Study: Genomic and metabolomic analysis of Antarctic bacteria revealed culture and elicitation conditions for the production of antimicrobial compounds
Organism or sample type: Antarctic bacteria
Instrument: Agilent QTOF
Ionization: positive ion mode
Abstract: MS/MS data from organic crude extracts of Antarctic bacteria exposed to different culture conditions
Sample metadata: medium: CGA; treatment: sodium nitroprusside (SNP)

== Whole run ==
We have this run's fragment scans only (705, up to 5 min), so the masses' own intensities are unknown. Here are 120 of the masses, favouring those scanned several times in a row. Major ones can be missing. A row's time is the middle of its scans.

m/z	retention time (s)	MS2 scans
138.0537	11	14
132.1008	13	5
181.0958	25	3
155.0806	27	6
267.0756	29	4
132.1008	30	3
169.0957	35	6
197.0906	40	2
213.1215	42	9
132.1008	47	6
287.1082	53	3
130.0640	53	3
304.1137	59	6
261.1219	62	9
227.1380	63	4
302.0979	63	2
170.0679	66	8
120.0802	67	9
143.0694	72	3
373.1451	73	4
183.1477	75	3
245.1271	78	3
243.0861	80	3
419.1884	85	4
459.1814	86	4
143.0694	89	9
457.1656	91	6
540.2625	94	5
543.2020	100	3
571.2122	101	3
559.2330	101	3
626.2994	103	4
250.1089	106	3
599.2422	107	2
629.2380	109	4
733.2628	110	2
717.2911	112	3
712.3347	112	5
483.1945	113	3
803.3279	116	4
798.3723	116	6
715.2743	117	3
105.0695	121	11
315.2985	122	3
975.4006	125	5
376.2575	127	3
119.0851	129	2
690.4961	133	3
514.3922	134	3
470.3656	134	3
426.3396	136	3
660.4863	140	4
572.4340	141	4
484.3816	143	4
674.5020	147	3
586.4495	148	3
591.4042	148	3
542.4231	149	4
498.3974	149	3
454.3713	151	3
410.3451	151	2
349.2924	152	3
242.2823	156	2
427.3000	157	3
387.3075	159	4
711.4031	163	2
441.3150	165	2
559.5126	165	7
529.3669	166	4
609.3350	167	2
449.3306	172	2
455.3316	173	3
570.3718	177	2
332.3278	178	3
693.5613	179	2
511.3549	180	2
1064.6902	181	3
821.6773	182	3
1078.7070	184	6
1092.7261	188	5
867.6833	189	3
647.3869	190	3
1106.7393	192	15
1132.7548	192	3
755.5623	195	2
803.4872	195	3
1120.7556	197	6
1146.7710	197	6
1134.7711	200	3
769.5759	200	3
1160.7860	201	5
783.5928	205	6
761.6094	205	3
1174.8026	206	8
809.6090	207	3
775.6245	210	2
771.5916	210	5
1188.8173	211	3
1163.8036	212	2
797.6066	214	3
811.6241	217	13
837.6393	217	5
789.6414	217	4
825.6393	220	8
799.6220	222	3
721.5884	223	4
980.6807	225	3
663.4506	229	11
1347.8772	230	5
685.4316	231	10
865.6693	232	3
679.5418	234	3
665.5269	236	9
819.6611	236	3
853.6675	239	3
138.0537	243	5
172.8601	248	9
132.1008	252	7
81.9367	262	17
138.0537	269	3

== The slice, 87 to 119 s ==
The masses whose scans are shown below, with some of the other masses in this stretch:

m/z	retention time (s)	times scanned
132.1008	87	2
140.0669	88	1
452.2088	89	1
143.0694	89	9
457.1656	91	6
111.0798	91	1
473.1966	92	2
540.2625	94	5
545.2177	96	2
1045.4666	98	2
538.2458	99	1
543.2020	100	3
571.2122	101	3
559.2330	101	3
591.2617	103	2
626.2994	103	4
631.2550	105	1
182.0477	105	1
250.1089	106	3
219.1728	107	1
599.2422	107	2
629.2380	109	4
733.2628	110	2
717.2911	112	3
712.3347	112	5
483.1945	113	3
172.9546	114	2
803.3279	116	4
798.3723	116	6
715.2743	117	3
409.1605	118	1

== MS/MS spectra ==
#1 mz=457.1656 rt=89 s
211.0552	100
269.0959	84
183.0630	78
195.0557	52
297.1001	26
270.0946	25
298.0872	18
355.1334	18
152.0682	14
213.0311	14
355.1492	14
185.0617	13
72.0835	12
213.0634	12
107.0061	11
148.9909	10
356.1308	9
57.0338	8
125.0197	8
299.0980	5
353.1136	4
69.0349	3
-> Small ions: 57.0338 C3H5O+. Formula: undetermined. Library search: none.

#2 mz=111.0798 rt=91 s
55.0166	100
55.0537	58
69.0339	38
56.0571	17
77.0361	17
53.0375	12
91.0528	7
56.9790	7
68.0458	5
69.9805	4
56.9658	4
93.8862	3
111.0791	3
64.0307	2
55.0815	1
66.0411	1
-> Ion C7H11O+, likely [M+H]+ of C7H10O; structure open. Estimated probability 0.88.
Peak formulas, by exact mass:
- 111.0791 C7H11O+ precursor
- 69.0339 C4H5O+
- 55.0537 C4H7+
- 55.0166 C3H3O+
- 53.0375 C4H5+
Ranked candidates for C7H10O [M+H]+:
- 1-methylbicyclo[2.2.0]hexan-2-one, CC12CCC1CC2=O, p=0.08
- 1-(3-methylidenecyclobutyl)ethanone, C=C1CC(C(C)=O)C1, p=0.06
- 3-ethenyl-3-methylcyclobutan-1-one, C=CC1(C)CC(=O)C1, p=0.04
- something else, p=0.82

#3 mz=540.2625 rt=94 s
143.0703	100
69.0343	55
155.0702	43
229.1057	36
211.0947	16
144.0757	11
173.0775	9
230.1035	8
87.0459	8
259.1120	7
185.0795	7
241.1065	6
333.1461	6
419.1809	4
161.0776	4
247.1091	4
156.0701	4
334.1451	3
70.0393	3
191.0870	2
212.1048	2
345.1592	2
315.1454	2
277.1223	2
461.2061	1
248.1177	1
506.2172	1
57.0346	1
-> Ion C23H42NO13+, likely [M+NH4]+ of C23H38O13; structure open. Another ion of the same compound would help confirm this. Estimated probability 0.92.
Peak formulas, by exact mass:
- 259.1120 C19H15O+
- 241.1065 C12H17O5+
- 230.1035 C10H16NO5+
- 229.1057 C11H17O5+
- 211.0947 C11H15O4+
- 185.0795 C9H13O4+
- 155.0702 C8H11O3+
- 143.0703 C7H11O3+
- 69.0343 C4H5O+

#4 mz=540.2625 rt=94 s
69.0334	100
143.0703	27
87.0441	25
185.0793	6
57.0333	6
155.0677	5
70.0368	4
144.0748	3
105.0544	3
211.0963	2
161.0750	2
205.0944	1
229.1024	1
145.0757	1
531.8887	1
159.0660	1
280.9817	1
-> Ion C23H42NO13+, likely [M+NH4]+ of C23H38O13; structure open. Another ion of the same compound would help confirm this. Estimated probability 0.92.
Peak formulas, by exact mass:
- 185.0793 C9H13O4+
- 143.0703 C7H11O3+
- 87.0441 C4H7O2+
- 69.0334 C4H5O+
- 57.0333 C3H5O+

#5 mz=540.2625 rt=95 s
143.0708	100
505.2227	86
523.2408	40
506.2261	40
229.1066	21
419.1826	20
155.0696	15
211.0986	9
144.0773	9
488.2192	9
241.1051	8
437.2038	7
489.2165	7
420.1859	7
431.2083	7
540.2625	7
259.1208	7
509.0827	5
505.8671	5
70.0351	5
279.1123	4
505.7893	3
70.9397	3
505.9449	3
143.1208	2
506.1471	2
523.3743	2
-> Ion formula C23H42NO13+; adduct and structure open. Another ion of the same compound would help confirm this. Estimated probability 0.97.
Peak formulas, by exact mass:
- 540.2625 C23H42NO13+ precursor
- 523.2408 C23H39O13+
- 505.2227 C23H37O12+
- 431.2083 C17H35O12+
- 241.1051 C12H17O5+
- 229.1066 C11H17O5+
- 155.0696 C8H11O3+
- 143.0708 C7H11O3+

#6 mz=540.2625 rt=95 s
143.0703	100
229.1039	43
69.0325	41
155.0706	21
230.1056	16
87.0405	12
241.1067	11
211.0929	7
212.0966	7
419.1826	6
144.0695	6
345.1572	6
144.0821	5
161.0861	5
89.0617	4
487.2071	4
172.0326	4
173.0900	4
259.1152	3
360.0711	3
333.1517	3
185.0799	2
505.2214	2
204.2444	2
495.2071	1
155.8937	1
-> Ion C23H42NO13+, likely [M+NH4]+ of C23H38O13; structure open. Another ion of the same compound would help confirm this. Estimated probability 0.92.
Peak formulas, by exact mass:
- 241.1067 C12H17O5+
- 155.0706 C8H11O3+
- 143.0703 C7H11O3+
- 69.0325 C4H5O+

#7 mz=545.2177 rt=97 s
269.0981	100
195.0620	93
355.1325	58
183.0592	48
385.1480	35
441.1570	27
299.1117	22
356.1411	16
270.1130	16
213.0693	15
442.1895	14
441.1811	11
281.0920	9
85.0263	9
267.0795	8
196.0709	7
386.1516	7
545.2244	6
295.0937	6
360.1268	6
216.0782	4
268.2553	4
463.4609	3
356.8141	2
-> Comes out with scan 3, and together they fit one molecule, C23H38O13, as [M+NH4]+ there and [M+Na]+ here. The ion is then C23H38NaO13+.
Peak formulas, by exact mass:
- 545.2244 C23H38NaO13+ precursor
- 355.1325 C15H24NaO8+
- 269.0981 C11H18NaO6+
- 213.0693 C17H9+
- 195.0620 C8H12NaO4+
- 85.0263 C2H6NaO2+

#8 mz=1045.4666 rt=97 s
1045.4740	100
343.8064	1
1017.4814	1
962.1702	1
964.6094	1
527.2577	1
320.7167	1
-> Ion formula C46H77O26+; adduct and structure open. Another ion of the same compound would help confirm this.

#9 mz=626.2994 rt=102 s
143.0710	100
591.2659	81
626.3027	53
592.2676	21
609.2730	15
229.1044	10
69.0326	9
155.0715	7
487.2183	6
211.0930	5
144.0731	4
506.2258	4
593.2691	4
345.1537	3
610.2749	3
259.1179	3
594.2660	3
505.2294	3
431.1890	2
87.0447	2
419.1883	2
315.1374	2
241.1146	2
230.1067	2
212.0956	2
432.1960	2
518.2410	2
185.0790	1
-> Ion C27H48NO15+, likely [M+NH4]+ of C27H44O15; structure open. This scan alone may not settle the call. Estimated probability 0.92.
Peak formulas, by exact mass:
- 626.3027 C27H48NO15+ precursor
- 609.2730 C27H45O15+
- 591.2659 C27H43O14+
- 229.1044 C11H17O5+
- 143.0710 C7H11O3+
- 69.0326 C4H5O+

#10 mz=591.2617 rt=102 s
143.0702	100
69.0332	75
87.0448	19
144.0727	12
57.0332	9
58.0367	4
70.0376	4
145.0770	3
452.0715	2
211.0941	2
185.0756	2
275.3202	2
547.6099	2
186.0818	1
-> Elutes with scan 9, and together they fit one molecule, C27H44O15, as [M+NH4]+ there and [M+H-H2O]+ here. So this ion is probably C27H43O14+.
Peak formulas, by exact mass:
- 143.0702 C7H11O3+
- 87.0448 C4H7O2+
- 69.0332 C4H5O+
- 57.0332 C3H5O+

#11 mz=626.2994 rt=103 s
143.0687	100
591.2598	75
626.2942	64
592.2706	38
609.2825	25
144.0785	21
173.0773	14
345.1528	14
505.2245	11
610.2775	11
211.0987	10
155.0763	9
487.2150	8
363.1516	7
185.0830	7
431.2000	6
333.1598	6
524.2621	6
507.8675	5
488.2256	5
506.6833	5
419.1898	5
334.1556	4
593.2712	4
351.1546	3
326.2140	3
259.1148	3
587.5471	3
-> Ion C27H48NO15+, likely [M+NH4]+ of C27H44O15; structure open. This scan alone may not settle the call. Estimated probability 0.92.
Peak formulas, by exact mass:
- 626.2942 C27H48NO15+ precursor
- 591.2598 C27H43O14+
- 505.2245 C23H37O12+
- 419.1898 C19H31O10+
- 345.1528 C16H25O8+
- 333.1598 C26H21+
- 143.0687 C7H11O3+

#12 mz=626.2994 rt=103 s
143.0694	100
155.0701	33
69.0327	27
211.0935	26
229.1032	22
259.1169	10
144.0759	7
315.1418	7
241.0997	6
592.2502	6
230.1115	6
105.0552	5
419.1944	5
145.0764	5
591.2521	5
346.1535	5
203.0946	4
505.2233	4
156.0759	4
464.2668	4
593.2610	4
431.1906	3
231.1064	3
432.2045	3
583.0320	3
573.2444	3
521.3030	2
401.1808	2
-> Ion C27H48NO15+, likely [M+NH4]+ of C27H44O15; structure open. Estimated probability 0.93.
Peak formulas, by exact mass:
- 315.1418 C15H23O7+
- 259.1169 C12H19O6+
- 241.0997 C19H13+
- 155.0701 C8H11O3+
- 143.0694 C7H11O3+
- 105.0552 C4H9O3+
- 69.0327 C4H5O+

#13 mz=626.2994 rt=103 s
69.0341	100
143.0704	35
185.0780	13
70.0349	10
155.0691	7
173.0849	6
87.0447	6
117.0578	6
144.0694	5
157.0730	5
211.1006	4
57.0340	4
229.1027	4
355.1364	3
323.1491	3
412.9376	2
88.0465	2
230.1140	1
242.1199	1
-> Best ion formula, uncertain: C27H48NO15+. Estimated probability 0.60.
Peak formulas, by exact mass:
- 155.0691 C8H11O3+
- 143.0704 C7H11O3+
- 87.0447 C4H7O2+
- 69.0341 C4H5O+
- 57.0340 C3H5O+

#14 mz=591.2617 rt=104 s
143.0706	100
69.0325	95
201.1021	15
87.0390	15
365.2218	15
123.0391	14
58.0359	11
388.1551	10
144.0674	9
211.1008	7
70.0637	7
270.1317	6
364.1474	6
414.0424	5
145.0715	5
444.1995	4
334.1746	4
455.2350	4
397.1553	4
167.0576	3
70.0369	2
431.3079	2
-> Comes out with scan 9, and together they fit one molecule, C27H44O15, as [M+NH4]+ there and [M+H-H2O]+ here. That would make the ion C27H43O14+.
Peak formulas, by exact mass:
- 143.0706 C7H11O3+
- 69.0325 C4H5O+

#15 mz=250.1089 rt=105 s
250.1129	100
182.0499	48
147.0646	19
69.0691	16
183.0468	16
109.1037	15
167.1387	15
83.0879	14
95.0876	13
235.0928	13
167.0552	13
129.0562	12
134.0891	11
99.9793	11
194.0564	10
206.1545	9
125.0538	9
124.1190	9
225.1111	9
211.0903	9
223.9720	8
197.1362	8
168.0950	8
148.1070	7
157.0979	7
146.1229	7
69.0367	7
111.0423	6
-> Best ion formula, uncertain: C11H16N5S+. This scan alone may not settle the call.

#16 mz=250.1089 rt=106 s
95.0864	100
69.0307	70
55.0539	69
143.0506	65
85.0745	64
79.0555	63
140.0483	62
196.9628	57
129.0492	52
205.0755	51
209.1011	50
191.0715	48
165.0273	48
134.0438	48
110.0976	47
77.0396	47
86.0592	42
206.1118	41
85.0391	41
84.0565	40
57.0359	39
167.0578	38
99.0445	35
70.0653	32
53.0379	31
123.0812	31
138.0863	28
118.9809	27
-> Ion C11H16N5S+, likely [M+H]+ of C11H15N5S; structure open. This scan alone may not settle the call. Estimated probability 0.77.
Peak formulas, by exact mass:
- 129.0492 C5H9N2S+
- 110.0976 C7H12N+
- 95.0864 C7H11+
- 85.0745 C4H9N2+
- 84.0565 C3H6N3+
- 79.0555 C6H7+
- 77.0396 C6H5+
- 70.0653 C4H8N+
- 55.0539 C4H7+
- 53.0379 C4H5+
Ranked candidates for C11H15N5S [M+H]+:
- N-(3-methylbut-2-enyl)-2-methylsulfanyl-7H-purin-6-amine, CSc1nc(NCC=C(C)C)c2[nH]cnc2n1, p=0.20
- something else, p=0.80

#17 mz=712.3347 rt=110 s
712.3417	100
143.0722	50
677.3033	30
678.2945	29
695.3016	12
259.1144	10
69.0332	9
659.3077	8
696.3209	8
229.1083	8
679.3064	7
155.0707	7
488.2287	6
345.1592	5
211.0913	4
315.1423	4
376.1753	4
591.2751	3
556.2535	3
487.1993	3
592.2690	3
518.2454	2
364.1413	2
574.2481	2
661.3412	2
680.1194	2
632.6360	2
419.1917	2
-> Precursor loses H2O + NH3 to 677.3033. Candidate ion formulas, none certain: C31H54NO17+ 0.27. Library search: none.

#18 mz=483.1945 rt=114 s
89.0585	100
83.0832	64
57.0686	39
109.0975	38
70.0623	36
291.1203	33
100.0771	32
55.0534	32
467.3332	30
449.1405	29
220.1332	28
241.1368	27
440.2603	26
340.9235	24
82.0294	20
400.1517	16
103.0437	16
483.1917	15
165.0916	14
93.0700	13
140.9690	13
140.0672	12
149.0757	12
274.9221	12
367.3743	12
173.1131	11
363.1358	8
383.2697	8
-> Small ions: 93.0700 C7H9+, 89.0585 C4H9O2+, 82.0294 C4H4NO+, 57.0686 C4H9+, 55.0534 C4H7+. Possible markers: 89.0585 (polyethylene glycol unit). Formula: undetermined. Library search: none.

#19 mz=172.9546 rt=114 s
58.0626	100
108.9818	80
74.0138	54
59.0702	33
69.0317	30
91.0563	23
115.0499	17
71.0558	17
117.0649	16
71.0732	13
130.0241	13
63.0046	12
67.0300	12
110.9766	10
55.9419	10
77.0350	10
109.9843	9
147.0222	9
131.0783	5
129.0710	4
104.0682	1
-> Best ion formula, uncertain: C7H3Cl2O+. This scan alone may not settle the call. Some main peaks are unassigned, so the spectrum may be mixed.

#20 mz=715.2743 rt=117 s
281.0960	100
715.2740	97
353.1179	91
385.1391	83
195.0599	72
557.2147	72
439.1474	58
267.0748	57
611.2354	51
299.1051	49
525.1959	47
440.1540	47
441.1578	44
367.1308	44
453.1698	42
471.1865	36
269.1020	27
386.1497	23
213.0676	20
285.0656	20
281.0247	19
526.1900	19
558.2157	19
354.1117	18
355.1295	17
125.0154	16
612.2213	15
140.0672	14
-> Candidate ion formulas, none certain: C28H47N2O19+ 0.10. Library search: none.

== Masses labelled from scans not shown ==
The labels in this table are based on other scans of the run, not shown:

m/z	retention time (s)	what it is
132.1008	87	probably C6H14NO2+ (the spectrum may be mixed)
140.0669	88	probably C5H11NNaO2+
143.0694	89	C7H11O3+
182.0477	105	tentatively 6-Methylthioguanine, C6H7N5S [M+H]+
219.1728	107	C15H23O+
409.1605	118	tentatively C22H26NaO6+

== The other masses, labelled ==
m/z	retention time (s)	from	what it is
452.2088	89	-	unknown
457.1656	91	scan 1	unknown
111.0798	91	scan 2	probably C7H10O [M+H]+
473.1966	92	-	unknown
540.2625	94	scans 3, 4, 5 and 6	probably C23H38O13 [M+NH4]+
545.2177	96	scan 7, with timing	probably [M+Na]+ of the molecule that gives 540.2625 (C23H38O13)
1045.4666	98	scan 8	probably C46H77O26+
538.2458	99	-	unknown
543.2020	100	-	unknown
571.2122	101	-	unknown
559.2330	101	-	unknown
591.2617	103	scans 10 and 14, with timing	probably [M+H-H2O]+ of the molecule that gives 626.2994 (C27H44O15)
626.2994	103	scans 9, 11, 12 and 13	probably C27H44O15 [M+NH4]+
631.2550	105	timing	probably [M+Na]+ of the molecule that gives 626.2994 (C27H44O15)
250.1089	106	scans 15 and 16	probably C11H15N5S [M+H]+
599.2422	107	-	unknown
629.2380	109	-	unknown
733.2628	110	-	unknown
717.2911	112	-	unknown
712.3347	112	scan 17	unknown
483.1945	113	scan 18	unknown
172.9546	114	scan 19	tentatively C7H3Cl2O+ (the spectrum may be mixed)
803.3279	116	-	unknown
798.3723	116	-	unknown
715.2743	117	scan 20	unknown

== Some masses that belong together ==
- At 94 s, 2 masses probably come from one molecule, C23H38O13: 540.2625 [M+NH4]+ and 545.2177 [M+Na]+.
- At 103 s, 3 masses probably come from one molecule, C27H44O15: 626.2994 [M+NH4]+, 631.2550 [M+Na]+ and 591.2617 [M+H-H2O]+.